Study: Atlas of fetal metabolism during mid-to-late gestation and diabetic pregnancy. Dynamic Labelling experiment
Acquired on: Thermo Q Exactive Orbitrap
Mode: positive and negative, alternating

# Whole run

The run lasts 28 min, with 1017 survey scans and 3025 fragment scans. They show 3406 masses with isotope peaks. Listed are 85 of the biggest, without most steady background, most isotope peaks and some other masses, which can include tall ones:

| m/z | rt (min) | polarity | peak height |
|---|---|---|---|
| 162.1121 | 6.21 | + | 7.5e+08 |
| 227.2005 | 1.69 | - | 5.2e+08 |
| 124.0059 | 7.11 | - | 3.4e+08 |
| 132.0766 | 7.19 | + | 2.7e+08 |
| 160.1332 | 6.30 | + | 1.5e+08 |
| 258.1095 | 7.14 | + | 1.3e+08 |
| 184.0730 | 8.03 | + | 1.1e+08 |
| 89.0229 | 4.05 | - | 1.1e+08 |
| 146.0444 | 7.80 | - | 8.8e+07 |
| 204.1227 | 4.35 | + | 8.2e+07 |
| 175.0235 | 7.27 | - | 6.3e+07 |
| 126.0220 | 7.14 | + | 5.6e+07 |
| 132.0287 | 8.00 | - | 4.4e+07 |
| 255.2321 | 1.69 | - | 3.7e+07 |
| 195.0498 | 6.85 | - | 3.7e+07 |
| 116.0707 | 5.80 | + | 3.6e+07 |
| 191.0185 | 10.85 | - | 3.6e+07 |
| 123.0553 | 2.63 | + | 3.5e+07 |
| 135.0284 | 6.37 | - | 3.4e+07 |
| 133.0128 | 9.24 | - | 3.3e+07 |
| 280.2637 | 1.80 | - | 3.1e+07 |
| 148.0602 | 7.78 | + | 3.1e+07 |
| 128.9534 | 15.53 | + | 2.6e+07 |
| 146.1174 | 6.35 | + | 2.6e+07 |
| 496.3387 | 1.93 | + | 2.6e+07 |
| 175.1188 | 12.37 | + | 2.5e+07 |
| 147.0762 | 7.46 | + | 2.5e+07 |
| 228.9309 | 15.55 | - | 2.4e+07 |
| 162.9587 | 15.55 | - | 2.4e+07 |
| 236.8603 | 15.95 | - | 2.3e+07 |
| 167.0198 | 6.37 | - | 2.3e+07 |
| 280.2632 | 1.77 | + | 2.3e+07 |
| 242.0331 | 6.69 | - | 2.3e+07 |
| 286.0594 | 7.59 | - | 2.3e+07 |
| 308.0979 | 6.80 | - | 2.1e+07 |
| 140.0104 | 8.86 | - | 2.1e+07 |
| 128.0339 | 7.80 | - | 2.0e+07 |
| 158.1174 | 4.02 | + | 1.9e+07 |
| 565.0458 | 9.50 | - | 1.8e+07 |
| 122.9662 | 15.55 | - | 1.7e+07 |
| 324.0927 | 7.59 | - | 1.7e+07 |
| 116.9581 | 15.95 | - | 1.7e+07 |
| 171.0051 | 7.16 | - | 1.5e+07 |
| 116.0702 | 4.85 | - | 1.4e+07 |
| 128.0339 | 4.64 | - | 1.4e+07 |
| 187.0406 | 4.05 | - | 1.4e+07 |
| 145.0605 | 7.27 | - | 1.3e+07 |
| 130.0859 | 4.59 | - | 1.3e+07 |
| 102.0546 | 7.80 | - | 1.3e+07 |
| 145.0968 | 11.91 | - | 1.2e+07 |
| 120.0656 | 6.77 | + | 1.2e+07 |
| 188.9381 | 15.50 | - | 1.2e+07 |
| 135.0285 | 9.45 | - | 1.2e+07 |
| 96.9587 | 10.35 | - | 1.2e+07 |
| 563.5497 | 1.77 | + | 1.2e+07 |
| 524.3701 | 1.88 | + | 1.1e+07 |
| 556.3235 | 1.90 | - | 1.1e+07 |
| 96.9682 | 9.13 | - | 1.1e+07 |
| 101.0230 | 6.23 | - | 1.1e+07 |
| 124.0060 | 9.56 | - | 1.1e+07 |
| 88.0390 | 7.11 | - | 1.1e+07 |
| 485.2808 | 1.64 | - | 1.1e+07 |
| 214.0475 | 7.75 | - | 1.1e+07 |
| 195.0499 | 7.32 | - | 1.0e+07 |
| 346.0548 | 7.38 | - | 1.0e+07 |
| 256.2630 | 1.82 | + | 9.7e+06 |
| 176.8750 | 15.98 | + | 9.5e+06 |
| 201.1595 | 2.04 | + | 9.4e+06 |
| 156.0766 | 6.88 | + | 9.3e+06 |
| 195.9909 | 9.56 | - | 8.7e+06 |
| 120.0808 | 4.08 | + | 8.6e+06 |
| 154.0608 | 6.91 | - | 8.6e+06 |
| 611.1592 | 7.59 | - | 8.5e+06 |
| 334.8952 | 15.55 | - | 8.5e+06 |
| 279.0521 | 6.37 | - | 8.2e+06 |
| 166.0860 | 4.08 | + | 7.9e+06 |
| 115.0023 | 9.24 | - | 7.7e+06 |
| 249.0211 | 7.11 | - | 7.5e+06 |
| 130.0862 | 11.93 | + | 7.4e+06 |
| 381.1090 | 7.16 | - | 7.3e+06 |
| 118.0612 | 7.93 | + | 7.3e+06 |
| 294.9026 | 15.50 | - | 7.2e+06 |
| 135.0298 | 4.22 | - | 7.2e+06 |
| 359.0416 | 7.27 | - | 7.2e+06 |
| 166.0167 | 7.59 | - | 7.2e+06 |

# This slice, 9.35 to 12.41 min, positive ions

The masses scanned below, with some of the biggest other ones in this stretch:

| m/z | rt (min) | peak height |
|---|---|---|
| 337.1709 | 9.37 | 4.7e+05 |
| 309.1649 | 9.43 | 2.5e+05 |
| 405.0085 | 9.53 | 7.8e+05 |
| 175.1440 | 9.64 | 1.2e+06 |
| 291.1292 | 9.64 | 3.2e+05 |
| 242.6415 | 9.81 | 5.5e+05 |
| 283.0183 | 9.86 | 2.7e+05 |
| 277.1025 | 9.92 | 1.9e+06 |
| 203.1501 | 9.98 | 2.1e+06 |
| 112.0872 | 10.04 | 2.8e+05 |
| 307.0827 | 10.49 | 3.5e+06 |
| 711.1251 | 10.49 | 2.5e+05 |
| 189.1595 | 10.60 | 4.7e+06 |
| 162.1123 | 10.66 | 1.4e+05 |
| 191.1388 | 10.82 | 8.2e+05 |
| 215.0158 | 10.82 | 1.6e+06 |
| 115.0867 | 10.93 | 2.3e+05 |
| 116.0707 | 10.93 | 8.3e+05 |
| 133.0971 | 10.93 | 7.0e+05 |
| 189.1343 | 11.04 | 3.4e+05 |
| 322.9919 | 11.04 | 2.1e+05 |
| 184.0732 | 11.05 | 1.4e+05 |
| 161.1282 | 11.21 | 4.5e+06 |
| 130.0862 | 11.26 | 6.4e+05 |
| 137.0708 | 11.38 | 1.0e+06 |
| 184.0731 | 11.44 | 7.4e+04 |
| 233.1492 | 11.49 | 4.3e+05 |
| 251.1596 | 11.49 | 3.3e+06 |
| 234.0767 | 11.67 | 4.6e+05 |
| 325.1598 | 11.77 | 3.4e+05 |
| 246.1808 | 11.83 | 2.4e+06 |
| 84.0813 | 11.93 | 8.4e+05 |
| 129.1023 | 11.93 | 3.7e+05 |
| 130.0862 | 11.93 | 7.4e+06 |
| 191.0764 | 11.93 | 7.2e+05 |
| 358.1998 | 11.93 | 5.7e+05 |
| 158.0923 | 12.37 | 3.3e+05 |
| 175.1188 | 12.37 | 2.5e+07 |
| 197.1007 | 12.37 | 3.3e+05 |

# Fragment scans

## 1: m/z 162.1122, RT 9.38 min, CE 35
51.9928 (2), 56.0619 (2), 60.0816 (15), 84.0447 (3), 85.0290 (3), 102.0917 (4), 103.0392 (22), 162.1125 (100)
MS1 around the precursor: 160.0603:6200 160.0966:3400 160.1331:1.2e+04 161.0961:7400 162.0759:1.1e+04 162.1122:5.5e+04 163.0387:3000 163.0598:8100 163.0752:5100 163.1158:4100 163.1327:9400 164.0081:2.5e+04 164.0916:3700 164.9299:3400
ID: Ion formula C7H16NO3+; adduct and structure open. (p = 1.00).
Peaks: 60.0816: C3H10N+ | 84.0447: C4H6NO+ | 85.0290: C4H5O2+ | 102.0917: C5H12NO+ (C2H4O2 lost) | 103.0392: C4H7O3+ (C3H9N lost) | 162.1125: C7H16NO3+ (precursor)

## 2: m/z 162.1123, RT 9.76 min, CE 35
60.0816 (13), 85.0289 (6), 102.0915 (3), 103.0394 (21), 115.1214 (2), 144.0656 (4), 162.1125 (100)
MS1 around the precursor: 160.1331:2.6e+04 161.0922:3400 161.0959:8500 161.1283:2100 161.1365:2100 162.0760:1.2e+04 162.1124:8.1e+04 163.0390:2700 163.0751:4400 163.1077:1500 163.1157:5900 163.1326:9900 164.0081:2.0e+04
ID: Ion formula C7H16NO3+; adduct and structure open. (p = 1.00).
Peaks: 60.0816: C3H10N+ | 85.0289: C4H5O2+ | 102.0915: C5H12NO+ (C2H4O2 lost) | 103.0394: C4H7O3+ (C3H9N lost) | 162.1125: C7H16NO3+ (precursor)

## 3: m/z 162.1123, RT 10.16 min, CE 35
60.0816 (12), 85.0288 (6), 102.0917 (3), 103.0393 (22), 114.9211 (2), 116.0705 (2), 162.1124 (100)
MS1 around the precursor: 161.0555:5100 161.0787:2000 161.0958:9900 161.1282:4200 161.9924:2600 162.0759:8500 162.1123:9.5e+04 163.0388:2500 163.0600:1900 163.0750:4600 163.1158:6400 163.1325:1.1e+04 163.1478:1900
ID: Ion formula C7H16NO3+; adduct and structure open. (p = 1.00).
Peaks: 60.0816: C3H10N+ | 85.0288: C4H5O2+ | 102.0917: C5H12NO+ (C2H4O2 lost) | 103.0393: C4H7O3+ (C3H9N lost) | 116.0705: C5H10NO2+ (C2H6O lost) | 162.1124: C7H16NO3+ (precursor)

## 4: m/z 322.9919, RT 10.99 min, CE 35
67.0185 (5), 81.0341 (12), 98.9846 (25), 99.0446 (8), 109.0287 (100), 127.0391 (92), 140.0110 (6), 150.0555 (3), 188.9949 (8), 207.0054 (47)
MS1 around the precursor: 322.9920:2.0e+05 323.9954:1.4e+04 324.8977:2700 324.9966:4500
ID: Ion formula C6H13O11P2+; adduct and structure open. (p = 1.00). Class: Organooxygen compounds.
Peaks: 67.0185: C4H3O+ | 81.0341: C5H5O+ | 98.9846: H4O4P+ | 99.0446: C5H7O2+ | 109.0287: C6H5O2+ | 127.0391: C6H7O3+

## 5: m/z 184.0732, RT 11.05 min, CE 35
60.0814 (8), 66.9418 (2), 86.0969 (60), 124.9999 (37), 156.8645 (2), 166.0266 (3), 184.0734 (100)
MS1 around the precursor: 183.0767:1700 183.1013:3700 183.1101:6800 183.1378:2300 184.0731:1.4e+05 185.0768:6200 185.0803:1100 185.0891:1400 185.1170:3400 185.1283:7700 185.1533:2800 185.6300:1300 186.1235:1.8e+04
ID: Best structure, with high confidence: Phosphocholine, C[N+](C)(C)CCOP(=O)([O-])O (C5H15NO4P, [M]+). (p = 0.95).
Peaks: 60.0814: C3H10N+ protonated trimethylamine | 86.0969: C5H12N+ (H3PO4 lost) | 124.9999: C2H6O4P+ (C3H9N lost) | 184.0734: C5H15NO4P+ (precursor)
Possible structures for C5H14NO4P [M]+ (probability): Phosphocholine, C[N+](C)(C)CCOP(=O)([O-])O: 0.95 | none of these: 0.05

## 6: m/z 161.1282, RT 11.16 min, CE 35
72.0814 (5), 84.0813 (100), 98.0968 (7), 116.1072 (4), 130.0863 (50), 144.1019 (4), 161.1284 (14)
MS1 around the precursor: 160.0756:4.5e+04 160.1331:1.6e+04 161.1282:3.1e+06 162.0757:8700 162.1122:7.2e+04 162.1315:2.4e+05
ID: C7H16N2O2, seen as [M+H]+. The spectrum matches N-Methyllysine, C(CCC(N)C(=O)O)CNC (MSI level 2).
Peaks: 84.0813: C5H10N+ (C2H7NO2 lost) | 98.0968: C6H12N+ (CH5NO2 lost) | 116.1072: C6H14NO+ (CH3NO lost) | 130.0863: C6H12NO2+ (CH5N lost) | 144.1019: C7H14NO2+ (NH3 lost) | 161.1284: C7H17N2O2+ (precursor)

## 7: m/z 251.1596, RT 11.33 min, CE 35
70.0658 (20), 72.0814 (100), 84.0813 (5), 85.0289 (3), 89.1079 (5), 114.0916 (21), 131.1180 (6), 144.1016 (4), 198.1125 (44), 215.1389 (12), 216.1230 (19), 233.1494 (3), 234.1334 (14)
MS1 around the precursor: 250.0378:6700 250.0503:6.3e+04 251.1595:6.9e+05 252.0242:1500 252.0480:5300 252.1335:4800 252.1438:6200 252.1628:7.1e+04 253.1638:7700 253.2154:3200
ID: C10H23N2O5+; most likely C10H22N2O5 as [M+H]+. No structure assigned. (p = 0.98). Class: Organooxygen compounds.
Peaks: 70.0658: C4H8N+ | 72.0814: C4H10N+ | 84.0813: C5H10N+ | 89.1079: C4H13N2+ | 114.0916: C6H12NO+ | 131.1180: C6H15N2O+ | 144.1016: C7H14NO2+ | 198.1125: C10H16NO3+ (2 H2O + NH3 lost) | 215.1389: C10H19N2O3+ (2 H2O lost) | 216.1230: C10H18NO4+ (H2O + NH3 lost) | 234.1334: C10H20NO5+ (NH3 lost)
Possible structures for C10H22N2O5 [M+H]+ (probability): NCCCCNCC(=O)C(O)C(O)C(O)CO (in silico): 0.05 | NCCCCNC1C(O)OC(CO)C(O)C1O (in silico): 0.04 | NCCCCNCC1(O)OC(CO)C(O)C1O (in silico): 0.04 | NCCCCNC(C=O)C(O)C(O)C(O)CO (in silico): 0.03 | none of these: 0.84

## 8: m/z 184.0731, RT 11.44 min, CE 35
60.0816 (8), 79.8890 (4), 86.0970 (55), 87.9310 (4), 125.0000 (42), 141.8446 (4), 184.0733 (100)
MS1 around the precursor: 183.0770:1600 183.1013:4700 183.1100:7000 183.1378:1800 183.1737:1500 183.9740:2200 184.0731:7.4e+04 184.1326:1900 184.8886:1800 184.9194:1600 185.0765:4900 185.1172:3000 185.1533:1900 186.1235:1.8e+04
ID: Best structure, with high confidence: Phosphocholine, C[N+](C)(C)CCOP(=O)([O-])O (C5H15NO4P, [M]+). (p = 0.95).
Peaks: 60.0816: C3H10N+ protonated trimethylamine | 86.0970: C5H12N+ (H3PO4 lost) | 125.0000: C2H6O4P+ (C3H9N lost) | 184.0733: C5H15NO4P+ (precursor)
Possible structures for C5H14NO4P [M]+ (probability): Phosphocholine, C[N+](C)(C)CCOP(=O)([O-])O: 0.95 | none of these: 0.05

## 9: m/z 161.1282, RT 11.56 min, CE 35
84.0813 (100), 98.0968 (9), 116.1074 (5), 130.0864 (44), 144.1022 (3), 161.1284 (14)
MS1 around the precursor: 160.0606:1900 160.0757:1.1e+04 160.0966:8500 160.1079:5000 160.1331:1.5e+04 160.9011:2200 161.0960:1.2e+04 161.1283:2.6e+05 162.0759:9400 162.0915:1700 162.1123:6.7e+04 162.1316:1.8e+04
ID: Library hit: N-Methyllysine; C7H16N2O2; [M+H]+; OC(=O)C(N)CCCCNC. Belongs to Organic acids and derivatives / Carboxylic acids and derivatives.
Peaks: 84.0813: C5H10N+ (C2H7NO2 lost) | 98.0968: C6H12N+ (CH5NO2 lost) | 116.1074: C6H14NO+ (CH3NO lost) | 130.0864: C6H12NO2+ (CH5N lost) | 144.1022: C7H14NO2+ (NH3 lost) | 161.1284: C7H17N2O2+ (precursor)

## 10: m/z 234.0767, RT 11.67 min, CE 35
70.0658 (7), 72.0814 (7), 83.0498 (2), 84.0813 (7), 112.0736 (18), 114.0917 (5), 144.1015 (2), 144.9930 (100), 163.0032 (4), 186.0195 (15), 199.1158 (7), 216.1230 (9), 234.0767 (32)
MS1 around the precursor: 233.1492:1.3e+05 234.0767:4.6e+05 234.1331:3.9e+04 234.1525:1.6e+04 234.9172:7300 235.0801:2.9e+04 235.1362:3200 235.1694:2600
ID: C7H17NNaO4S+; most likely C7H17NO4S as [M+Na]+. No structure assigned. (p = 0.96). Class: Organic sulfonic acids and derivatives.
Peaks: 70.0658: C4H8N+ | 72.0814: C4H10N+ | 84.0813: C5H10N+ | 112.0736: C4H11NNaO+ | 114.0917: C6H12NO+ | 144.9930: C3H6NaO3S+ (C4H11NO lost) | 234.0767: C7H17NNaO4S+ (precursor)
Possible structures for C7H17NO4S [M+Na]+ (probability): C[N+](C)(CCO)CCCS(=O)(=O)[O-]: 0.35 | 3-[2-hydroxypropyl(methyl)amino]propane-1-sulfonic acid, CC(O)CN(C)CCCS(=O)(=O)O: 0.05 | CC[N+]([O-])(CC)CCCS(=O)(=O)O (in silico): 0.03 | none of these: 0.57

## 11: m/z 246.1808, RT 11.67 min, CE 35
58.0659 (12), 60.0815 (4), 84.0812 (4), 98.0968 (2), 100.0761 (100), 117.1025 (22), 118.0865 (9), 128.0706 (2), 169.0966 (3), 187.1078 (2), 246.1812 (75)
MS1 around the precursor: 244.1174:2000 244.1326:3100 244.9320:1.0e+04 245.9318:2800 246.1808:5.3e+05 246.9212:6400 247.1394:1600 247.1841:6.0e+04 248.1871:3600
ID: C11H24N3O3+; most likely C11H24N3O3 as [M]+. No structure assigned. (p = 0.71). Class: Carboxylic acids and derivatives.
Peaks: 58.0659: C3H8N+ | 60.0815: C3H10N+ | 100.0761: C5H10NO+ | 117.1025: C5H13N2O+ | 118.0865: C5H12NO2+ | 246.1812: C11H24N3O3+ (precursor)
Possible structures for C11H24N3O3 [M]+ (probability): C[N+](C)(C)CC(=O)NCCCCC(N)C(=O)O: 0.22 | C[N+](C)(C)CC(=O)NC(CCCCN)C(=O)O (in silico): 0.12 | none of these: 0.66

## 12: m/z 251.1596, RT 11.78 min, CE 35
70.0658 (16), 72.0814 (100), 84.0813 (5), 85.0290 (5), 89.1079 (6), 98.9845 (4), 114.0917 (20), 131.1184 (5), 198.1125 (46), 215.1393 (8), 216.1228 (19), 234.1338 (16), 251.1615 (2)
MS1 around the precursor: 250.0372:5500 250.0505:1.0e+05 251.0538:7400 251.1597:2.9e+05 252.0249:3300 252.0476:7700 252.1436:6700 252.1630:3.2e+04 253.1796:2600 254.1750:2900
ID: C10H23N2O5+; most likely C10H22N2O5 as [M+H]+. No structure assigned. (p = 0.98). Class: Organooxygen compounds.
Peaks: 70.0658: C4H8N+ | 72.0814: C4H10N+ | 84.0813: C5H10N+ | 85.0290: C4H5O2+ | 89.1079: C4H13N2+ | 114.0917: C6H12NO+ | 131.1184: C6H15N2O+ | 198.1125: C10H16NO3+ (2 H2O + NH3 lost) | 215.1393: C10H19N2O3+ (2 H2O lost) | 216.1228: C10H18NO4+ (H2O + NH3 lost) | 234.1338: C10H20NO5+ (NH3 lost) | 251.1615: C10H23N2O5+ (precursor)
Possible structures for C10H22N2O5 [M+H]+ (probability): NCCCCNCC(=O)C(O)C(O)C(O)CO (in silico): 0.05 | NCCCCNC1C(O)OC(CO)C(O)C1O (in silico): 0.04 | NCCCCNCC1(O)OC(CO)C(O)C1O (in silico): 0.04 | NCCCCNC(C=O)C(O)C(O)C(O)CO (in silico): 0.03 | none of these: 0.84

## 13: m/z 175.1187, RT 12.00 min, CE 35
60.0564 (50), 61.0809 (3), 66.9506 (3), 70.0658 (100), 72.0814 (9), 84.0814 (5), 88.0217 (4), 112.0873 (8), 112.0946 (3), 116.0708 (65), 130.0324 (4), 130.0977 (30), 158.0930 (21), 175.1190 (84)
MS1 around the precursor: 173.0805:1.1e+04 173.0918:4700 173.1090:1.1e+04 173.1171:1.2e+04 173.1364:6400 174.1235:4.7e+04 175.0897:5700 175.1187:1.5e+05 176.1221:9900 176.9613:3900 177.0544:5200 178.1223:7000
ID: [M+H]+ of Arginine (C6H14N4O2); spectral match. C(CNC(=N)N)CC(N)C(=O)O.
Peaks: 70.0658: C4H8N+ | 72.0814: C4H10N+ | 112.0873: C5H10N3+ (CH5NO2 lost) | 116.0708: C5H10NO2+ (*CCCC(N)C(=O)O) | 130.0977: C5H12N3O+ (CH3NO lost) | 158.0930: C6H12N3O2+ (NH3 lost) | 175.1190: C6H15N4O2+ (precursor)

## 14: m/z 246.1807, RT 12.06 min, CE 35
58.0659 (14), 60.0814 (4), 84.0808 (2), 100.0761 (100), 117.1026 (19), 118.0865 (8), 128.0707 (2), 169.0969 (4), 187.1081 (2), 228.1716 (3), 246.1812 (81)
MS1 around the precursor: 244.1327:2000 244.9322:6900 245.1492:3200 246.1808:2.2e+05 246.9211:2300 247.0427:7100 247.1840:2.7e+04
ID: C11H24N3O3+; most likely C11H24N3O3 as [M]+. No structure assigned. (p = 0.71).
Peaks: 58.0659: C3H8N+ | 100.0761: C5H10NO+ | 117.1026: C5H13N2O+ | 118.0865: C5H12NO2+ | 169.0969: C8H13N2O2+ | 246.1812: C11H24N3O3+ (precursor)
Possible structures for C11H24N3O3 [M]+ (probability): C[N+](C)(C)CC(=O)NCCCCC(N)C(=O)O: 0.22 | C[N+](C)(C)CC(=O)NC(CCCCN)C(=O)O (in silico): 0.12 | none of these: 0.66

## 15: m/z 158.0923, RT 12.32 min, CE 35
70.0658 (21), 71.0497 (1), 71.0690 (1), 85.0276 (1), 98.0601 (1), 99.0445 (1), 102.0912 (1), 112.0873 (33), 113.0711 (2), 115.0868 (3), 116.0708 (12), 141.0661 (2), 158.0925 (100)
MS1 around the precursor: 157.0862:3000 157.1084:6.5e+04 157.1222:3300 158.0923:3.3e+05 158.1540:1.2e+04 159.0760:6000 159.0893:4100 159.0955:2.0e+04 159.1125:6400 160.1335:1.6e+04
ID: This mass peaks at the same time as that of scan 13, and the two masses fit one molecule, C6H14N4O2, as [M+H]+ there and [M+H-NH3]+ here. So this ion is probably C6H12N3O2+.
Peaks: 70.0658: C4H8N+ (C2H4N2O2 lost) | 112.0873: C5H10N3+ (CH2O2 lost) | 113.0711: C5H9N2O+ (CH3NO lost) | 115.0868: C5H11N2O+ (HNCO lost) | 116.0708: C5H10NO2+ (CH2N2 lost) | 141.0661: C6H9N2O2+ (NH3 lost) | 158.0925: C6H12N3O2+ (precursor)

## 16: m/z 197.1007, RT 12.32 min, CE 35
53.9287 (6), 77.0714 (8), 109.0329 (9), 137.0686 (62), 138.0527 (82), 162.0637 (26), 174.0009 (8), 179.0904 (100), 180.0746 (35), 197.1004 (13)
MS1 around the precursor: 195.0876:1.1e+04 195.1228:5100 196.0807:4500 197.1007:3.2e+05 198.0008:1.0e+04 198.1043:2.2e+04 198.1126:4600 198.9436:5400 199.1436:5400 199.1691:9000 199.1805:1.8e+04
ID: This mass peaks at the same time as that of scan 13, and the two masses fit one molecule, C6H14N4O2, as [M+H]+ there and [M+Na]+ here. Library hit: Arginine; C6H14N4O2; [M+Na]+; N=C(N)NCCCC(N)C(=O)O. Class: Organic acids and derivatives / Carboxylic acids and derivatives.
Peaks: 137.0686: C5H10N2NaO+ (CH4N2O lost) | 138.0527: C5H9NNaO2+ (CH5N3 lost) | 179.0904: C6H12N4NaO+ (H2O lost) | 180.0746: C6H11N3NaO2+ (NH3 lost) | 197.1004: C6H14N4NaO2+ (precursor)

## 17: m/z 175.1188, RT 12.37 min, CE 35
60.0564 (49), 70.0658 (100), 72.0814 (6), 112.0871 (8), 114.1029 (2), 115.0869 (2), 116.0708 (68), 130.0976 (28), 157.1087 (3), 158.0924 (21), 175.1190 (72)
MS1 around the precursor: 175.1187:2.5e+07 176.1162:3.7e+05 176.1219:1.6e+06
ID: Level 2: Arginine | C6H14N4O2 | [M+H]+ | N=C(N)NCCCC(N)C(=O)O.
Peaks: 70.0658: C4H8N+ | 72.0814: C4H10N+ | 112.0871: C5H10N3+ (CH5NO2 lost) | 114.1029: C5H12N3+ (CH3NO2 lost) | 115.0869: C5H11N2O+ (CH4N2O lost) | 116.0708: C5H10NO2+ (*CCCC(N)C(=O)O) | 130.0976: C5H12N3O+ (CH3NO lost) | 157.1087: C6H13N4O+ (H2O lost) | 158.0924: C6H12N3O2+ (NH3 lost) | 175.1190: C6H15N4O2+ (precursor)

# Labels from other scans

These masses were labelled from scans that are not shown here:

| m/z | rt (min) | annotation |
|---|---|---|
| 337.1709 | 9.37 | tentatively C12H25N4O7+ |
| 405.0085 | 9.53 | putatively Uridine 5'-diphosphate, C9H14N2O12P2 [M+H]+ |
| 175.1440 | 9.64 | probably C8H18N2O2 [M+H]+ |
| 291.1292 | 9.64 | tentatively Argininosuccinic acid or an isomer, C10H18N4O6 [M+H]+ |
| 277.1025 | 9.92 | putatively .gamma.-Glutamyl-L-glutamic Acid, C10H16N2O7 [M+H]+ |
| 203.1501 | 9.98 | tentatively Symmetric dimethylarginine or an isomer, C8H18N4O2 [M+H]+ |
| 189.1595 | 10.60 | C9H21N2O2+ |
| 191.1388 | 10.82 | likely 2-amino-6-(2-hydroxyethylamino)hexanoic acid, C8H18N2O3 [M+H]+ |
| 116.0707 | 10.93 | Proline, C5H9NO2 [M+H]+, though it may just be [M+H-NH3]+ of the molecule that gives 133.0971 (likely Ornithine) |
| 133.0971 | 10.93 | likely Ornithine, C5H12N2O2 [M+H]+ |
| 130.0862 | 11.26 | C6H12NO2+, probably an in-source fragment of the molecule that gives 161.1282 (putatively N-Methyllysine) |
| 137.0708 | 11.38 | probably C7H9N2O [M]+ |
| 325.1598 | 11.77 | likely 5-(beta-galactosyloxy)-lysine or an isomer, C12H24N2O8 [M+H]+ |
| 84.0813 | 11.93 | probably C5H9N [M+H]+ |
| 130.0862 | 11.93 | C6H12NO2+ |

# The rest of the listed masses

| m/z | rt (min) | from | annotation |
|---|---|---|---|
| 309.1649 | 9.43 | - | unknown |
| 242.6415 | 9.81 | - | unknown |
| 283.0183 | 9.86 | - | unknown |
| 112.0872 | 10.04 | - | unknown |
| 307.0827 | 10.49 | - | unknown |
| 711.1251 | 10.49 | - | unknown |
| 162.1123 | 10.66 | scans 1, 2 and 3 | C7H16NO3+ |
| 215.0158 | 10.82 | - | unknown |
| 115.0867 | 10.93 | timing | probably [M+H-H2O]+ of the molecule that gives 133.0971 (likely Ornithine) |
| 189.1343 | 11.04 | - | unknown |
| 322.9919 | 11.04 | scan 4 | C6H13O11P2+ |
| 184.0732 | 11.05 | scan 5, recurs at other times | Phosphocholine, C5H15NO4P [M]+ (perhaps background, or a peak's tail) |
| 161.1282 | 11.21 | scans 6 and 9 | putatively N-Methyllysine, C7H16N2O2 [M+H]+ |
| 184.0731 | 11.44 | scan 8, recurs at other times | Phosphocholine, C5H15NO4P [M]+ (perhaps background, or a peak's tail) |
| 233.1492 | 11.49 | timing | probably [M+H-H2O]+ of the molecule that gives 251.1596 (C10H22N2O5) |
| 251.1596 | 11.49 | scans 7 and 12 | probably C10H22N2O5 [M+H]+ |
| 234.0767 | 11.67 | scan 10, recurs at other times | probably C7H17NO4S [M+Na]+ (perhaps background, or a peak's tail) |
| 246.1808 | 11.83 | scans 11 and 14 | probably C11H24N3O3 [M]+ |
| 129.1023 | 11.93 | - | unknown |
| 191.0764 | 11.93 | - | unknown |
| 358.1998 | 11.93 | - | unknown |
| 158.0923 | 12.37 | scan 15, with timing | probably [M+H-NH3]+ of the molecule that gives 175.1188 (putatively Arginine) |
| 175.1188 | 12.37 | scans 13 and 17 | putatively Arginine, C6H14N4O2 [M+H]+ |
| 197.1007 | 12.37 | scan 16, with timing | probably [M+Na]+ of the molecule that gives 175.1188 (putatively Arginine) |

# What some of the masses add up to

- At 10.93 min, 2 masses probably come from one molecule, likely Ornithine (C5H12N2O2): 133.0971 [M+H]+ and 115.0867 [M+H-H2O]+.
- At 11.21 min, 2 masses probably come from one molecule, putatively N-Methyllysine (C7H16N2O2): 161.1282 [M+H]+ and 130.0862 fragment.
- At 11.49 min, 2 masses probably come from one molecule, C10H22N2O5: 251.1596 [M+H]+ and 233.1492 [M+H-H2O]+.
- At 12.37 min, 3 masses probably come from one molecule, putatively Arginine (C6H14N4O2): 175.1188 [M+H]+, 197.1007 [M+Na]+ and 158.0923 [M+H-NH3]+.